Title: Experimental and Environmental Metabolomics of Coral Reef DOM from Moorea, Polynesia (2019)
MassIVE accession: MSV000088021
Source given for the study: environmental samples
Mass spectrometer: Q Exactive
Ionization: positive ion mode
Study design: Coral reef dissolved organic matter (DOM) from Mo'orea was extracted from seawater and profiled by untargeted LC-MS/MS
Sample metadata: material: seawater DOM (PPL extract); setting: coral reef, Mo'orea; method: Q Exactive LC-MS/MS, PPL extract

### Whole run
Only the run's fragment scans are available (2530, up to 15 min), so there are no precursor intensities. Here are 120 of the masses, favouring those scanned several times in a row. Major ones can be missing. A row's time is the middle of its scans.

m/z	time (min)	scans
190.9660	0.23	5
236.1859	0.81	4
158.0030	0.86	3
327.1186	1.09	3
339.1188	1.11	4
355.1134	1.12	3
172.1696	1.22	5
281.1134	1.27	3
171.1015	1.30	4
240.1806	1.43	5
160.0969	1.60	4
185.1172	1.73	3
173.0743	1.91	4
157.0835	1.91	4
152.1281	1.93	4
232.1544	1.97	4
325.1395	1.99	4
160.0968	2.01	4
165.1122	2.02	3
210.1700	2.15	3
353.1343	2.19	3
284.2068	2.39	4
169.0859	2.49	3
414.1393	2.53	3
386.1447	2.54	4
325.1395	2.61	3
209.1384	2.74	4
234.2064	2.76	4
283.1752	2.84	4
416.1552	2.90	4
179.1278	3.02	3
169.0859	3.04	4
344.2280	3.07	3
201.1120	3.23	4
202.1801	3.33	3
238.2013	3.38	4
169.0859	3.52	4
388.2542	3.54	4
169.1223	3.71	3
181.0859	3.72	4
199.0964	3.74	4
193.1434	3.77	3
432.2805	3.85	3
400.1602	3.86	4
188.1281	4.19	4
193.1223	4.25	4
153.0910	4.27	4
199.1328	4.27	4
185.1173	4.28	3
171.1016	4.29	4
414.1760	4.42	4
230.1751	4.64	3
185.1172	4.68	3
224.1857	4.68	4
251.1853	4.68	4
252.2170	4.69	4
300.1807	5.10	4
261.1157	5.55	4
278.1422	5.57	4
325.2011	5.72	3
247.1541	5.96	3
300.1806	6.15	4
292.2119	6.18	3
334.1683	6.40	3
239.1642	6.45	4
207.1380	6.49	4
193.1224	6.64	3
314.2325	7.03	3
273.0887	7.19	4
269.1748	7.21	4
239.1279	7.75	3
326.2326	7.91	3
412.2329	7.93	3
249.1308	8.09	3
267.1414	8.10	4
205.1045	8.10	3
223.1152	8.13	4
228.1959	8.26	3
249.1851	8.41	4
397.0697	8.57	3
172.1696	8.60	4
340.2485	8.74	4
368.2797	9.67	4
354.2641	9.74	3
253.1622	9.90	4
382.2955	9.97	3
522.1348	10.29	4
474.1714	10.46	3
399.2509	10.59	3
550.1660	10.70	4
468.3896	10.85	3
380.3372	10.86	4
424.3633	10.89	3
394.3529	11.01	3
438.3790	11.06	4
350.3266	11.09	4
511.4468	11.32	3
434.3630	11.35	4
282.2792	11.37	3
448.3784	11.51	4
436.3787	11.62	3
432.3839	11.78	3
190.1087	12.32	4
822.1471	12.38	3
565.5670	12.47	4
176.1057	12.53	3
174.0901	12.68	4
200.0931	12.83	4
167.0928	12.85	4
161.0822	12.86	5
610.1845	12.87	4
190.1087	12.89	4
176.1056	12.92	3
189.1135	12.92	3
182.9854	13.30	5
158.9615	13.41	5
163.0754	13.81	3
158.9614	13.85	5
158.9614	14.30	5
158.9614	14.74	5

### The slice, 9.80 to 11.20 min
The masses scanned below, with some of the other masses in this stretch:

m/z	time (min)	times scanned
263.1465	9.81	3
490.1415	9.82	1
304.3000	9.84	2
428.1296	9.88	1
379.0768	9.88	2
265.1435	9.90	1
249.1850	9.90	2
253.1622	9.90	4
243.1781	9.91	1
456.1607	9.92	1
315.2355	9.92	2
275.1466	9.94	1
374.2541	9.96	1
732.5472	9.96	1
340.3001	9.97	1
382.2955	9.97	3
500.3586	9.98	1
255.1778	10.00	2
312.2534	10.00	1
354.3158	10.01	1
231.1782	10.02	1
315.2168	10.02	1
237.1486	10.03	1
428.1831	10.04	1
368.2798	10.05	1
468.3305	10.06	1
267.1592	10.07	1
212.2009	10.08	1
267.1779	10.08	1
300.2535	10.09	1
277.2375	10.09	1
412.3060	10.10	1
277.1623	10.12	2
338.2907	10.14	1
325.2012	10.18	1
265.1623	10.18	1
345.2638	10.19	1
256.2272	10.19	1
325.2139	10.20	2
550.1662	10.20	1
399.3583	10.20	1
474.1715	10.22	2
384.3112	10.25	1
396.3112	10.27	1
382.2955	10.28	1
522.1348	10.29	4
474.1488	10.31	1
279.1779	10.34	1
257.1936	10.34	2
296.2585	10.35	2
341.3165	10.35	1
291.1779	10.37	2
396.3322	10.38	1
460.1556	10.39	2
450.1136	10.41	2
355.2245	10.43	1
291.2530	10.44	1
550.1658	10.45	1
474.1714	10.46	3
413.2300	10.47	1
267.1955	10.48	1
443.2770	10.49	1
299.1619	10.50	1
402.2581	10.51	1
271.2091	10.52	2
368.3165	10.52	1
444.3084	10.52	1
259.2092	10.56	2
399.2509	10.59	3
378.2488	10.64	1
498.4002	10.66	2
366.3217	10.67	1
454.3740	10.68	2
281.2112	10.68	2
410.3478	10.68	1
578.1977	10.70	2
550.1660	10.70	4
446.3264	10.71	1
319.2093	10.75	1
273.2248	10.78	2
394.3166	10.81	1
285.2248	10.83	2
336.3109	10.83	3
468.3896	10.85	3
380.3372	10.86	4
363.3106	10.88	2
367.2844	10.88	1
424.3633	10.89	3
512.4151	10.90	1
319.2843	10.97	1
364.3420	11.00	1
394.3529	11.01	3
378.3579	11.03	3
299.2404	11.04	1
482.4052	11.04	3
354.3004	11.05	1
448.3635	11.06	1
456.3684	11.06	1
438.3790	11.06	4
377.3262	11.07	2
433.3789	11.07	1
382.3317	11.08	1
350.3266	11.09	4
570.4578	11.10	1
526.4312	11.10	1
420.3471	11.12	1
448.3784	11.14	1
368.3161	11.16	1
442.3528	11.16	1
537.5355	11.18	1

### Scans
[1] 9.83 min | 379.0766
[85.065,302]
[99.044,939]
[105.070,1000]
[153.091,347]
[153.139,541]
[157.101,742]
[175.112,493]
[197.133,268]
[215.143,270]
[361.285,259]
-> Small ions: 157.101 C12H13+, 153.139 C9H17N2+, 153.091 C9H13O2+, 105.070 C8H9+, 99.044 C5H7O2+, 85.065 C5H9O+. No confident formula. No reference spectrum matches.

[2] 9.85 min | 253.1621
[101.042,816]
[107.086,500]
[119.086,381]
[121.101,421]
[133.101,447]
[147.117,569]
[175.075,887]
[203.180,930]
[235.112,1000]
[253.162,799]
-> Tentative composition C15H25OS+. This scan alone may not settle the call.
Peak formulas, by exact mass: 101.042 = C5H9S+ (loss of C10H16O); 107.086 = C8H11+ (loss of C7H14OS); 119.086 = C9H11+ (loss of C6H14OS); 133.101 = C10H13+ (loss of C5H12OS); 147.117 = C11H15+ (loss of C4H10OS); 203.180 = C15H23+ (loss of H2OS); 253.162 = C15H25OS+ precursor

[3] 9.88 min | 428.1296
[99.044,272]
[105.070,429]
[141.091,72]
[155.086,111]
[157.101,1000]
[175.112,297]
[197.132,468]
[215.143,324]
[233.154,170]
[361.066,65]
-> Ranked ion formulas (unconfirmed): C17H22N3O10+, score 0.80. The first would be C17H21N3O10 as [M+H]+. If C17H22N3O10+: assigned product ions: 361.066 C16H13N2O8+, 233.154 C15H21O2+, 215.143 C15H19O+, 197.132 C15H17+, 175.112 C12H15O+, 157.101 C12H13+, 155.086 C12H11+, 141.091 C8H13O2+, 105.070 C8H9+, 99.044 C5H7O2+. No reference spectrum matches.

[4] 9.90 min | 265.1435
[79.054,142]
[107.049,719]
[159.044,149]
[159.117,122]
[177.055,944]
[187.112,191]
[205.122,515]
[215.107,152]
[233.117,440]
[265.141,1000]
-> Precursor loses CH4O to 233.117, C2H4O2 to 205.122. Ranked ion formulas (unconfirmed): C15H21O4+, score 0.81. If C15H21O4+: assigned product ions: 233.117 C14H17O3+, 215.107 C14H15O2+, 205.122 C13H17O2+, 187.112 C13H15O+, 177.055 C10H9O3+, 159.117 C12H15+, 107.049 C7H7O+, 79.054 C6H7+. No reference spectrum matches.

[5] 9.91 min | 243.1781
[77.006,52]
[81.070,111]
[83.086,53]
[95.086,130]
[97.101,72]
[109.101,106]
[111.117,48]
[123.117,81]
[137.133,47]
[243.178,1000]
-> C14H27OS+; most likely C14H26OS as [M+H]+. No structure assigned.
Peak formulas, by exact mass: 77.006 = C2H5OS+ (loss of C12H22); 81.070 = C6H9+ (loss of C8H18OS); 83.086 = C6H11+ (loss of C8H16OS); 95.086 = C7H11+ (loss of C7H16OS); 97.101 = C7H13+ (loss of C7H14OS); 109.101 = C8H13+ (loss of C6H14OS); 111.117 = C8H15+ (loss of C6H12OS); 123.117 = C9H15+ (loss of C5H12OS); 137.133 = C10H17+ (loss of C4H10OS); 243.178 = C14H27OS+ precursor

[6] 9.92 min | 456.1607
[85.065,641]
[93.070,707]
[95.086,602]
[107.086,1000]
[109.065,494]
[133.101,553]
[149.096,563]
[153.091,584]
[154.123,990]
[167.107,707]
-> Small ions: 167.107 C10H15O2+, 154.123 C9H16NO+, 153.091 C9H13O2+, 149.096 C10H13O+, 133.101 C10H13+, 109.065 C7H9O+, 107.086 C8H11+, 95.086 C7H11+, 93.070 C7H9+, 85.065 C5H9O+. Ranked ion formulas (unconfirmed): C19H26N3O10+, score 0.31; C28H23FNO4+, score 0.15. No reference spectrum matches.

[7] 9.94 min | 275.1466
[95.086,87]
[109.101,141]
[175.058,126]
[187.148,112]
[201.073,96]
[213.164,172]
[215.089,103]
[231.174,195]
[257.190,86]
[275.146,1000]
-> Tentative composition C17H23OS+. This scan alone may not settle the call.
Peak formulas, by exact mass: 95.086 = C7H11+ (loss of C10H12OS); 109.101 = C8H13+ (loss of C9H10OS); 175.058 = C11H11S+ (loss of C6H12O); 187.148 = C14H19+ (loss of C3H4OS); 201.073 = C13H13S+ (loss of C4H10O); 213.164 = C16H21+ (loss of CH2OS); 215.089 = C14H15S+ (loss of C3H8O); 231.174 = C16H23O+ (loss of CS); 275.146 = C17H23OS+ precursor

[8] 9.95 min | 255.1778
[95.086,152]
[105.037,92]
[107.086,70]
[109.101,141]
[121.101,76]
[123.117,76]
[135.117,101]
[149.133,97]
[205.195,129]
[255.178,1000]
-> Tentative composition C15H27OS+.
Peak formulas, by exact mass: 95.086 = C7H11+ (loss of C8H16OS); 105.037 = C4H9OS+ (loss of C11H18); 107.086 = C8H11+ (loss of C7H16OS); 109.101 = C8H13+ (loss of C7H14OS); 123.117 = C9H15+ (loss of C6H12OS); 135.117 = C10H15+ (loss of C5H12OS); 149.133 = C11H17+ (loss of C4H10OS); 205.195 = C15H25+ (loss of H2OS); 255.178 = C15H27OS+ precursor

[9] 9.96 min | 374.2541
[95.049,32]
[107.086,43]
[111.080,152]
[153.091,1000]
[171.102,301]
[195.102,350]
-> C19H36NO6+; most likely C19H32O6 as [M+NH4]+. No structure assigned.
Peak formulas, by exact mass: 107.086 = C8H11+; 111.080 = C7H11O+; 153.091 = C9H13O2+; 171.102 = C9H15O3+; 195.102 = C11H15O3+

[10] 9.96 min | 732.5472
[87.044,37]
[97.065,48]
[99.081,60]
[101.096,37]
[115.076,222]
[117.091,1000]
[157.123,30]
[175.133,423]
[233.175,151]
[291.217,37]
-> [M+NH4]+ of C36H74O13; best candidate, uncertain: PPG (12), CC(O)COC(C)COC(C)COC(C)COC(C)COC(C)COC(C)COC(C)COC(C)COC(C)COC(C)COC(C)CO.
Ranked candidates for C36H74O13 [M+NH4]+: PPG (12), CC(O)COC(C)COC(C)COC(C)COC(C)COC(C)COC(C)COC(C)COC(C)COC(C)COC(C)COC(C)CO: 0.68; OCCCOCCCOCCCOCCCOCCCOCCCOCCCOCCCOCCCOCCCOCCCOCCCO: 0.05; none of these: 0.27
Peak formulas, by exact mass: 97.065 = C6H9O+; 99.081 = C6H11O+; 115.076 = C6H11O2+; 117.091 = C6H13O2+; 175.133 = C9H19O3+; 233.175 = C12H25O4+

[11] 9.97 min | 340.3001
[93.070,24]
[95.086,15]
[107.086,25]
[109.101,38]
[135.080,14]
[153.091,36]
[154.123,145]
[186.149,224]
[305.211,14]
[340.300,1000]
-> Small ions: 135.080 C9H11O+, 109.101 C8H13+, 107.086 C8H11+, 95.086 C7H11+, 93.070 C7H9+. No confident formula. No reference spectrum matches.

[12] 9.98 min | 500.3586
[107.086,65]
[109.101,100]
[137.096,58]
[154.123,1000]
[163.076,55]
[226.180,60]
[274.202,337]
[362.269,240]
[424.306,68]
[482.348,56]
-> C27H50NO7+; most likely C27H49NO7 as [M+H]+. No structure assigned.
Peak formulas, by exact mass: 107.086 = C8H11+; 109.101 = C8H13+; 137.096 = C9H13O+; 154.123 = C9H16NO+; 163.076 = C10H11O2+; 226.180 = C13H24NO2+; 274.202 = C14H28NO4+; 424.306 = C24H42NO5+ (loss of C3H8O2); 482.348 = C27H48NO6+ (loss of H2O)

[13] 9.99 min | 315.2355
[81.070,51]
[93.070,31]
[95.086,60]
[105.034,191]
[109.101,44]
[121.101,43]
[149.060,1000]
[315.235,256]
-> Precursor ion composition C18H35O2S+; no structure assigned.
Peak formulas, by exact mass: 81.070 = C6H9+; 95.086 = C7H11+; 109.101 = C8H13+; 315.235 = C18H35O2S+ precursor

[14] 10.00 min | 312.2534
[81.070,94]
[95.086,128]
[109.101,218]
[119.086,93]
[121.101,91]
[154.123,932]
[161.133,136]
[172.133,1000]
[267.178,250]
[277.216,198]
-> Ion formula C18H34NO3+; adduct and structure open.
Peak formulas, by exact mass: 81.070 = C6H9+; 95.086 = C7H11+; 109.101 = C8H13+; 119.086 = C9H11+; 154.123 = C9H16NO+ (loss of C9H18O2); 161.133 = C12H17+; 172.133 = C9H18NO2+ (loss of C9H16O); 277.216 = C18H29O2+ (loss of H2O + NH3)

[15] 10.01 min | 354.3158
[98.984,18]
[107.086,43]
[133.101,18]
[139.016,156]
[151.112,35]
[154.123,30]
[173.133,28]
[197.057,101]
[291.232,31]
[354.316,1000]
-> Small ions: 173.133 C13H17+, 154.123 C9H16NO+, 151.112 C10H15O+, 133.101 C10H13+, 107.086 C8H11+. No confident formula. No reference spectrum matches.

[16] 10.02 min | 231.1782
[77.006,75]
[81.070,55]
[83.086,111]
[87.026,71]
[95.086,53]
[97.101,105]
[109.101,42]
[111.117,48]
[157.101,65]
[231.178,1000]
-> C13H27OS+; most likely C13H26OS as [M+H]+. No structure assigned.
Peak formulas, by exact mass: 77.006 = C2H5OS+ (loss of C11H22); 81.070 = C6H9+; 83.086 = C6H11+ (loss of C7H16OS); 87.026 = C4H7S+ (loss of C9H20O); 95.086 = C7H11+; 97.101 = C7H13+ (loss of C6H14OS); 109.101 = C8H13+; 111.117 = C8H15+ (loss of C5H12OS); 231.178 = C13H27OS+ precursor

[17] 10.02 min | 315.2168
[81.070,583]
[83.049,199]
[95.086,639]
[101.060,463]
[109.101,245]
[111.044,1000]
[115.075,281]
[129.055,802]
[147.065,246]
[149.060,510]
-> C17H31O5+; most likely C17H30O5 as [M+H]+. No structure assigned.
Peak formulas, by exact mass: 81.070 = C6H9+; 83.049 = C5H7O+; 95.086 = C7H11+; 101.060 = C5H9O2+; 109.101 = C8H13+; 111.044 = C6H7O2+; 115.075 = C6H11O2+; 129.055 = C6H9O3+ (loss of C11H22O2); 147.065 = C6H11O4+ (loss of C11H20O); 149.060 = C9H9O2+

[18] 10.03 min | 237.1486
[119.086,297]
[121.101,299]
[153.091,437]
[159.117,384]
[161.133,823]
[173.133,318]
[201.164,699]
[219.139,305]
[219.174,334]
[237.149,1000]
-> Ion formula C14H21O3+; adduct and structure open.
Peak formulas, by exact mass: 119.086 = C9H11+ (loss of C5H10O3); 153.091 = C9H13O2+ (loss of C5H8O); 159.117 = C12H15+ (loss of C2H6O3); 161.133 = C12H17+ (loss of C2H4O3); 173.133 = C13H17+ (loss of CH2O2 + H2O); 219.139 = C14H19O2+ (loss of H2O); 237.149 = C14H21O3+ precursor

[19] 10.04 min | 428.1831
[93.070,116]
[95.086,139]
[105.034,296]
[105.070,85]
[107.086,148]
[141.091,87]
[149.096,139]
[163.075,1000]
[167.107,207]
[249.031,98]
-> Small ions: 167.107 C10H15O2+, 149.096 C10H13O+, 141.091 C8H13O2+, 107.086 C8H11+, 105.070 C8H9+, 95.086 C7H11+, 93.070 C7H9+. Ranked ion formulas (unconfirmed): C20H31NO7P+, score 0.34. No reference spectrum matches.

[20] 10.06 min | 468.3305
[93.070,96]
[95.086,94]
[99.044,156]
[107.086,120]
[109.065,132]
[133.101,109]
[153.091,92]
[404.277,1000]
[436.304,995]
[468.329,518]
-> Precursor loses CH4O to 436.304. Small ions: 153.091 C9H13O2+, 133.101 C10H13+, 109.065 C7H9O+, 107.086 C8H11+, 99.044 C5H7O2+, 95.086 C7H11+, 93.070 C7H9+. No confident formula. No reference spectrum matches.

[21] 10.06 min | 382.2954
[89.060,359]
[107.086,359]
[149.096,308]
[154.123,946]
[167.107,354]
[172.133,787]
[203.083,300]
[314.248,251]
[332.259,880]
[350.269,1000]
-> Ion formula C22H40NO4+; adduct and structure open.
Peak formulas, by exact mass: 107.086 = C8H11+; 149.096 = C10H13O+; 154.123 = C9H16NO+; 167.107 = C10H15O2+; 172.133 = C9H18NO2+; 314.248 = C21H32NO+; 332.259 = C21H34NO2+; 350.269 = C21H36NO3+ (loss of CH4O)

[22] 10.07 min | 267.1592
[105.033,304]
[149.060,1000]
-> [M+H]+ of C15H22O4; best candidate, uncertain: 2-(2-butoxyethoxy)ethyl benzoate, CCCCOCCOCCOC(=O)c1ccccc1.
Ranked candidates for C15H22O4 [M+H]+: 2-(2-butoxyethoxy)ethyl benzoate, CCCCOCCOCCOC(=O)c1ccccc1: 0.70; none of these: 0.30
Peak formulas, by exact mass: 105.033 = C7H5O+ (loss of C8H18O3); 149.060 = C9H9O2+ (loss of C6H14O2)

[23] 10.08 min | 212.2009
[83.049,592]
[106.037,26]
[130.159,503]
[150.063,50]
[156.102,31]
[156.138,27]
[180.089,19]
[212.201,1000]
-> C13H26NO+; most likely C13H25NO as [M+H]+. No structure assigned.
Ranked candidates for C13H25NO [M+H]+: CCCCCCCCNC(=O)C=C(C)C (in silico): 0.14; N,N-dibutyl-3-methylbut-2-enamide, CCCCN(CCCC)C(=O)C=C(C)C: 0.07; none of these: 0.79
Peak formulas, by exact mass: 83.049 = C5H7O+ (loss of C8H19N); 130.159 = C8H20N+ (loss of C5H6O); 156.138 = C9H18NO+ (loss of C4H8); 212.201 = C13H26NO+ precursor

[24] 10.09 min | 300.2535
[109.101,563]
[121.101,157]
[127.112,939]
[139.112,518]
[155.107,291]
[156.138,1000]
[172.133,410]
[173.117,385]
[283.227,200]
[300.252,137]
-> Ion formula C17H34NO3+; adduct and structure open.
Peak formulas, by exact mass: 109.101 = C8H13+ (loss of C9H21NO3); 127.112 = C8H15O+ (loss of C9H19NO2); 139.112 = C9H15O+ (loss of C8H19NO2); 155.107 = C9H15O2+ (loss of C8H19NO); 156.138 = C9H18NO+ (loss of C8H16O2); 172.133 = C9H18NO2+ (loss of C8H16O); 173.117 = C9H17O3+ (loss of C8H17N); 283.227 = C17H31O3+ (loss of NH3); 300.252 = C17H34NO3+ precursor

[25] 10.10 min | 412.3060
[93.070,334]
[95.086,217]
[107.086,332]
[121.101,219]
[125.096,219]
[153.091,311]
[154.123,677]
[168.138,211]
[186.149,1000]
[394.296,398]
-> C23H42NO5+; most likely C23H41NO5 as [M+H]+. No structure assigned.
Peak formulas, by exact mass: 93.070 = C7H9+; 95.086 = C7H11+; 107.086 = C8H11+; 125.096 = C8H13O+; 153.091 = C9H13O2+; 154.123 = C9H16NO+; 168.138 = C10H18NO+; 186.149 = C10H20NO2+; 394.296 = C23H40NO4+ (loss of H2O)

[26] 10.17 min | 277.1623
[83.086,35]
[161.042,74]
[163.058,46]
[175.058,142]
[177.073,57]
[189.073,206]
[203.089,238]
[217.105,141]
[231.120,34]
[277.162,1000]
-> Ion formula C17H25OS+; adduct and structure open.
Peak formulas, by exact mass: 83.086 = C6H11+ (loss of C11H14OS); 161.042 = C10H9S+ (loss of C7H16O); 163.058 = C10H11S+ (loss of C7H14O); 175.058 = C11H11S+ (loss of C6H14O); 177.073 = C11H13S+ (loss of C6H12O); 189.073 = C12H13S+ (loss of C5H12O); 203.089 = C13H15S+ (loss of C4H10O); 217.105 = C14H17S+ (loss of C3H8O); 231.120 = C15H19S+ (loss of C2H6O); 277.162 = C17H25OS+ precursor

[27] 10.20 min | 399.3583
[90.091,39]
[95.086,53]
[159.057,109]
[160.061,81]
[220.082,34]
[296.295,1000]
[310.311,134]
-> Tentative composition C23H47N2O3+. Class: Carboxylic acids and derivatives.
Ranked candidates for C23H46N2O3 [M+H]+: pendecamaine, CCCCCCCCCCCCCCCC(=O)NCCC[N+](C)(C)CC(=O)[O-]: 0.47; none of these: 0.53
Peak formulas, by exact mass: 95.086 = C7H11+; 296.295 = C19H38NO+ (loss of C4H9NO2); 310.311 = C20H40NO+ (loss of C3H7NO2)

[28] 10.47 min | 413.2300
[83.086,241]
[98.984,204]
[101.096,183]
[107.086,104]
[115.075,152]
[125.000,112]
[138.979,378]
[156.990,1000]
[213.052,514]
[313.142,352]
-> C18H38O8P+; most likely C18H37O8P as [M+H]+. No structure assigned.
Ranked candidates for C18H37O8P [M+H]+: CCCCOCCOP(=O)(OCCOCCCC)OCC(=O)OCCCC (in silico): 0.17; none of these: 0.83
Peak formulas, by exact mass: 83.086 = C6H11+; 98.984 = H4O4P+; 101.096 = C6H13O+; 107.086 = C8H11+; 115.075 = C6H11O2+; 125.000 = C2H6O4P+; 138.979 = C2H4O5P+; 156.990 = C2H6O6P+; 213.052 = C6H14O6P+; 313.142 = C12H26O7P+ (loss of C6H12O)

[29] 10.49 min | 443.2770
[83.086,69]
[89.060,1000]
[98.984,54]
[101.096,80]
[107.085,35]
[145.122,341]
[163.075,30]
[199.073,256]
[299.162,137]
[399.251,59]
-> C20H44O8P+; most likely C20H43O8P as [M+H]+. No structure assigned.
Ranked candidates for C20H43O8P [M+H]+: CCCCOCCOCCOP(=O)(OCCOCCCC)OCCOCCCC (in silico): 0.09; CCCCOCCOCCOP(=O)(OCCCC)OCCOCCOCCCC (in silico): 0.08; none of these: 0.83
Peak formulas, by exact mass: 83.086 = C6H11+; 89.060 = C4H9O2+; 98.984 = H4O4P+; 101.096 = C6H13O+; 145.122 = C8H17O2+; 199.073 = C6H16O5P+; 299.162 = C12H28O6P+ (loss of C8H16O2); 399.251 = C18H40O7P+ (loss of C2H4O)

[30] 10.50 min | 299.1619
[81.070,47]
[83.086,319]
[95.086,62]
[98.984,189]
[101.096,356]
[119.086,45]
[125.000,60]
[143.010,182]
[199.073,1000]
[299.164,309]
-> Tentative: Bis(2-butoxyethyl) hydrogen phosphate (C12H27O6P, [M+H]+), CCCCOCCOP(=O)(O)OCCOCCCC, or a close isomer.
Peak formulas, by exact mass: 83.086 = C6H11+; 98.984 = H4O4P+; 101.096 = C6H13O+ (loss of C6H15O5P); 143.010 = C2H8O5P+ (loss of C10H20O); 199.073 = C6H16O5P+ (loss of C6H12O); 299.164 = C12H28O6P+ precursor

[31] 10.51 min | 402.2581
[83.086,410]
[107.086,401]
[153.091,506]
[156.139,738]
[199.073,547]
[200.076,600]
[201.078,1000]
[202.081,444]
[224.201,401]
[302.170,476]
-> Small ions: 156.139 C9H18NO+, 153.091 C9H13O2+, 107.086 C8H11+, 83.086 C6H11+. No confident formula. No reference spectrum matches.

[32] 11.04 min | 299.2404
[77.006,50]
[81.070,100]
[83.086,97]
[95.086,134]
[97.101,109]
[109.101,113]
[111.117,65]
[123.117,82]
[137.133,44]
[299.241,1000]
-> C18H35OS+; most likely C18H34OS as [M+H]+. No structure assigned.
Peak formulas, by exact mass: 77.006 = C2H5OS+; 81.070 = C6H9+; 83.086 = C6H11+; 95.086 = C7H11+; 97.101 = C7H13+; 109.101 = C8H13+ (loss of C10H22OS); 111.117 = C8H15+ (loss of C10H20OS); 123.117 = C9H15+ (loss of C9H20OS); 137.133 = C10H17+ (loss of C8H18OS); 299.241 = C18H35OS+ precursor

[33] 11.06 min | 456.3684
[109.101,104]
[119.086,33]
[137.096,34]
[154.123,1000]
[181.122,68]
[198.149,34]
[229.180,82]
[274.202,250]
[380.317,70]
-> Ion formula C26H50NO5+; adduct and structure open.
Peak formulas, by exact mass: 109.101 = C8H13+; 154.123 = C9H16NO+; 181.122 = C11H17O2+; 229.180 = C13H25O3+; 274.202 = C14H28NO4+ (loss of C12H22O); 380.317 = C23H42NO3+ (loss of C3H8O2)

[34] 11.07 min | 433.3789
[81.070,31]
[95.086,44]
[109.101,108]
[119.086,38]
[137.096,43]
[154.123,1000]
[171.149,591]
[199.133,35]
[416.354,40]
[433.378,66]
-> Tentative composition C27H49N2O2+.
Peak formulas, by exact mass: 95.086 = C7H11+; 109.101 = C8H13+; 137.096 = C9H13O+; 154.123 = C9H16NO+; 171.149 = C9H19N2O+; 433.378 = C27H49N2O2+ precursor

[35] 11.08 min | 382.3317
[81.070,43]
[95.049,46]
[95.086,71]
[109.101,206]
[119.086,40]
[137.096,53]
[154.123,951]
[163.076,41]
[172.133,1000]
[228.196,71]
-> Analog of GABA-C14:0 (CCCCCCCCCCCCCC(=O)NCCCC(=O)O); mass difference +68.0626, +C5H8. Ion C23H44NO3+, neutral C23H43NO3. The scaffold is a hypothesis.
Peak formulas, by exact mass: 81.070 = C6H9+; 95.086 = C7H11+; 109.101 = C8H13+; 137.096 = C9H13O+; 154.123 = C9H16NO+; 172.133 = C9H18NO2+

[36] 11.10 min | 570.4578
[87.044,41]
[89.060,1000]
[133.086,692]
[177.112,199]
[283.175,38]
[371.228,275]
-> C29H64NO9+; most likely C29H60O9 as [M+NH4]+. No structure assigned.
Ranked candidates for C29H60O9 [M+NH4]+: CCCCCCCCCCCC(C)OCCOCCOCCOCCOCCOCCOCCOCCO: 0.26; CCCCCCCCCCCCCOCCOCCOCCOCCOCCOCCOCCOCCO: 0.14; CCCCCCCCCCC(CC)OCCOCCOCCOCCOCCOCCOCCOCCO (in silico): 0.04; CCCCCCC(CCCCCC)OCCOCCOCCOCCOCCOCCOCCOCCO (in silico): 0.03; none of these: 0.53
Peak formulas, by exact mass: 87.044 = C4H7O2+; 89.060 = C4H9O2+; 133.086 = C6H13O3+; 177.112 = C8H17O4+; 371.228 = C16H35O9+ (loss of C13H29N)

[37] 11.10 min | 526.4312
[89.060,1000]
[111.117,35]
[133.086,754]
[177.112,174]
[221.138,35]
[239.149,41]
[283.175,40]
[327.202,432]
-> C27H60NO8+; most likely C27H56O8 as [M+NH4]+. No structure assigned. Class: Organooxygen compounds.
Ranked candidates for C27H56O8 [M+NH4]+: CCCCCCCCCCCCCOCCOCCOCCOCCOCCOCCOCCO: 0.19; CCCCCCCCCCCC(C)OCCOCCOCCOCCOCCOCCOCCO (in silico): 0.10; none of these: 0.71
Peak formulas, by exact mass: 239.149 = C10H23O6+; 283.175 = C12H27O7+; 327.202 = C14H31O8+ (loss of C13H29N)

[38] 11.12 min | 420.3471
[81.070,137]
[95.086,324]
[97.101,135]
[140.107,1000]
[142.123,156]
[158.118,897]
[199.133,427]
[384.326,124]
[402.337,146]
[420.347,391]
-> C26H46NO3+; most likely C26H45NO3 as [M+H]+. No structure assigned.
Peak formulas, by exact mass: 81.070 = C6H9+; 95.086 = C7H11+; 97.101 = C7H13+; 140.107 = C8H14NO+; 142.123 = C8H16NO+; 158.118 = C8H16NO2+; 199.133 = C11H19O3+; 384.326 = C26H42NO+ (loss of 2 H2O); 402.337 = C26H44NO2+ (loss of H2O); 420.347 = C26H46NO3+ precursor

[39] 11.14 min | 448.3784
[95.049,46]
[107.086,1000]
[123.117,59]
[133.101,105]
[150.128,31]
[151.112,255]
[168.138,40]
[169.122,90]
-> Ion formula C28H50NO3+; adduct and structure open.
Peak formulas, by exact mass: 95.049 = C6H7O+; 107.086 = C8H11+; 123.117 = C9H15+; 133.101 = C10H13+; 151.112 = C10H15O+; 168.138 = C10H18NO+; 169.122 = C10H17O2+

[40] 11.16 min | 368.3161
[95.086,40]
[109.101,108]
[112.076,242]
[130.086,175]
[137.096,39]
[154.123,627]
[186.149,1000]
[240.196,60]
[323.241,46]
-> C22H42NO3+; most likely C22H41NO3 as [M+H]+. No structure assigned.
Peak formulas, by exact mass: 109.101 = C8H13+; 112.076 = C6H10NO+; 130.086 = C6H12NO2+; 154.123 = C9H16NO+; 186.149 = C10H20NO2+ (loss of C12H22O); 240.196 = C14H26NO2+ (loss of C8H16O)

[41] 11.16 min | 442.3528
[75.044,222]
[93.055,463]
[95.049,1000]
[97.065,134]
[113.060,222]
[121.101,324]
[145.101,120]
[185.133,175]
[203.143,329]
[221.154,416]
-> C25H48NO5+; most likely C25H44O5 as [M+NH4]+. No structure assigned.
Peak formulas, by exact mass: 75.044 = C3H7O2+; 93.055 = C3H9O3+; 95.049 = C6H7O+; 97.065 = C6H9O+; 113.060 = C6H9O2+; 145.101 = C11H13+; 185.133 = C14H17+; 203.143 = C14H19O+; 221.154 = C14H21O2+

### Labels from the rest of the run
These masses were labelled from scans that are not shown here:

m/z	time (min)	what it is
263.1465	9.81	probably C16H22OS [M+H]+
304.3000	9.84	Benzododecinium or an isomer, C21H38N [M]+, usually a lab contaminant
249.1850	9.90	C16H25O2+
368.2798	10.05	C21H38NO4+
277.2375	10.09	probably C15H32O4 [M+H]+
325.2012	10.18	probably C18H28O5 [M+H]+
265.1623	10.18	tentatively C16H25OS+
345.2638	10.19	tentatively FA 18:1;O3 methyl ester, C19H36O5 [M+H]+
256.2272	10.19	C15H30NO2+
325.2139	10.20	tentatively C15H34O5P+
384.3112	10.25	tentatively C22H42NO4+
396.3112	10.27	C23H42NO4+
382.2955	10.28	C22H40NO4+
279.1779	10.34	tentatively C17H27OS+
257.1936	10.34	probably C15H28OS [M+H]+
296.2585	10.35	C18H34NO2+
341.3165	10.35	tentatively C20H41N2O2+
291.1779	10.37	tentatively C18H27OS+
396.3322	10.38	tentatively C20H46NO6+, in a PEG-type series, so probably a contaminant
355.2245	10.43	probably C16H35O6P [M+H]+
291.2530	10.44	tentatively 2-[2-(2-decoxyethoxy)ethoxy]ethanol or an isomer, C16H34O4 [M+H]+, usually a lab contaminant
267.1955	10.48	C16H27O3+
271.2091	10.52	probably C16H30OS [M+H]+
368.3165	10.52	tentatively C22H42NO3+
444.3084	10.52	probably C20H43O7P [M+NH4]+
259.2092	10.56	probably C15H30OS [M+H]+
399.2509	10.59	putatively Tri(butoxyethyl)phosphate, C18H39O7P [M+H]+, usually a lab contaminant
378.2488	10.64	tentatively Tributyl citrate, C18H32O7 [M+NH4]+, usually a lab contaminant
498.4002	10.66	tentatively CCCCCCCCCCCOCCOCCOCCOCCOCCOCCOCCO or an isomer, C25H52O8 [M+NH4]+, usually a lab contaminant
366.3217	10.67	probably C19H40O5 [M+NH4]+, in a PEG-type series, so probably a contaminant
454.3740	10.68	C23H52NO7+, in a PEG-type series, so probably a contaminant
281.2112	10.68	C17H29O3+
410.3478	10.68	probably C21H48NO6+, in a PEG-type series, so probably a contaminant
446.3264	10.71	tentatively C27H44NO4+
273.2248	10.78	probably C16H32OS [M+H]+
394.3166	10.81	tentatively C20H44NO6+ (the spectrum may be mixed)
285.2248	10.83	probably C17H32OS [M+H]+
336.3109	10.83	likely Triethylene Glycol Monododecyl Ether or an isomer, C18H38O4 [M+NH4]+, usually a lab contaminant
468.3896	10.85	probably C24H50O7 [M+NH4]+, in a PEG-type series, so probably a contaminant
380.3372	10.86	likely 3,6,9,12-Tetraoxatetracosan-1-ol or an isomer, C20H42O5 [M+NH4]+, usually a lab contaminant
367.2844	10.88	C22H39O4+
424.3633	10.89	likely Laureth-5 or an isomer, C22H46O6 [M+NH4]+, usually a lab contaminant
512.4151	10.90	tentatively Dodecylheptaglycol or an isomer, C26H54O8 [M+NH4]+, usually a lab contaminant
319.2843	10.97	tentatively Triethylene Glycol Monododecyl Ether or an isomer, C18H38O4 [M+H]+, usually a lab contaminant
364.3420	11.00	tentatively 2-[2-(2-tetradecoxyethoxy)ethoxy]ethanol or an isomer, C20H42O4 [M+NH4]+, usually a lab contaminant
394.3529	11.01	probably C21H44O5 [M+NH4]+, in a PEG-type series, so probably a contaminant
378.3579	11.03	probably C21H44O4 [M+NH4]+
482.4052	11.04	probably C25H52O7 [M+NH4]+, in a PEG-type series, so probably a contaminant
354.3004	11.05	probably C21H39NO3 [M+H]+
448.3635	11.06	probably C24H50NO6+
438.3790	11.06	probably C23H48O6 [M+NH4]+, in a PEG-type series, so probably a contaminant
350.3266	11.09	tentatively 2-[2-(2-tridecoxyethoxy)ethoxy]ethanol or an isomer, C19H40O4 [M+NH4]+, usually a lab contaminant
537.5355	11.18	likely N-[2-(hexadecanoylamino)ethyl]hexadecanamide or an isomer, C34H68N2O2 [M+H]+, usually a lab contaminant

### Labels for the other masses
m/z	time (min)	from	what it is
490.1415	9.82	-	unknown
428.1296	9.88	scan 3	unknown
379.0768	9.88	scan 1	unknown
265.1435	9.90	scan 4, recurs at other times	unknown (perhaps background, or a peak's tail)
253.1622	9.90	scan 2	tentatively C15H25OS+
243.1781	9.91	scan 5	probably C14H26OS [M+H]+
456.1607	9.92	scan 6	unknown
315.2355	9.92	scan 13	C18H35O2S+
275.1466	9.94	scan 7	tentatively C17H23OS+
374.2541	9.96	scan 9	probably C19H32O6 [M+NH4]+
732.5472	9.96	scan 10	tentatively PPG (12), C36H74O13 [M+NH4]+, usually a lab contaminant
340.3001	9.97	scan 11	unknown
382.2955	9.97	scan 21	C22H40NO4+
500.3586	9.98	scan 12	probably C27H49NO7 [M+H]+
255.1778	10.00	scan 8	tentatively C15H27OS+
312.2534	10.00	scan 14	C18H34NO3+
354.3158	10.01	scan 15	unknown
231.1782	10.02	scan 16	probably C13H26OS [M+H]+
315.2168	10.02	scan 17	probably C17H30O5 [M+H]+
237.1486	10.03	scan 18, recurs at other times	C14H21O3+ (perhaps background, or a peak's tail)
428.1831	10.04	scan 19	unknown
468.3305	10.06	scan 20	unknown
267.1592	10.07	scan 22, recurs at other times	tentatively 2-(2-butoxyethoxy)ethyl benzoate, C15H22O4 [M+H]+, usually a lab contaminant (perhaps background, or a peak's tail)
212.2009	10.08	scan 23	probably C13H25NO [M+H]+
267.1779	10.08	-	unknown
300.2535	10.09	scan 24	C17H34NO3+
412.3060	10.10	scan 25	probably C23H41NO5 [M+H]+
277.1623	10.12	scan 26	C17H25OS+
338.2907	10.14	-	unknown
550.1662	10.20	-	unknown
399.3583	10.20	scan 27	tentatively C23H47N2O3+
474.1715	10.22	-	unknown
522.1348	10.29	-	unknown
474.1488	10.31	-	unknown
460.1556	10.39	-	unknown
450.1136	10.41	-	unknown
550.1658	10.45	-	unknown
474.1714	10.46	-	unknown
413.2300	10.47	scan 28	probably C18H37O8P [M+H]+
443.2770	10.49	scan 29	probably C20H43O8P [M+H]+
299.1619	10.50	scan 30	tentatively Bis(2-butoxyethyl) hydrogen phosphate or an isomer, C12H27O6P [M+H]+, usually a lab contaminant
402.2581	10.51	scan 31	unknown
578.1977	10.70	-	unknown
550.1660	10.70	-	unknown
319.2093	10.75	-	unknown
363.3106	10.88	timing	probably [M+H]+ of the molecule that gives 380.3372 (likely 3,6,9,12-Tetraoxatetracosan-1-ol or an isomer), usually a lab contaminant
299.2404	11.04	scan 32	probably C18H34OS [M+H]+
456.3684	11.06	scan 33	C26H50NO5+
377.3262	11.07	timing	probably [M+H]+ of the molecule that gives 394.3529 (C21H44O5), in a PEG-type series, so probably a contaminant
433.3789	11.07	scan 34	tentatively C27H49N2O2+
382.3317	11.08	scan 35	C23H44NO3+
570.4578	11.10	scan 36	probably C29H60O9 [M+NH4]+, in a PEG-type series, so probably a contaminant
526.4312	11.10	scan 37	probably C27H56O8 [M+NH4]+, in a PEG-type series, so probably a contaminant
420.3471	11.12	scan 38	probably C26H45NO3 [M+H]+
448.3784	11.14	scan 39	C28H50NO3+
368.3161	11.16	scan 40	probably C22H41NO3 [M+H]+
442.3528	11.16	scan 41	probably C25H44O5 [M+NH4]+

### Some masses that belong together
- At 10.86 min, 2 masses probably come from one molecule, likely 3,6,9,12-Tetraoxatetracosan-1-ol or an isomer (C20H42O5), usually a lab contaminant: 380.3372 [M+NH4]+ and 363.3106 [M+H]+.
- At 11.01 min, 2 masses probably come from one molecule, C21H44O5, in a PEG-type series, so probably a contaminant: 394.3529 [M+NH4]+ and 377.3262 [M+H]+.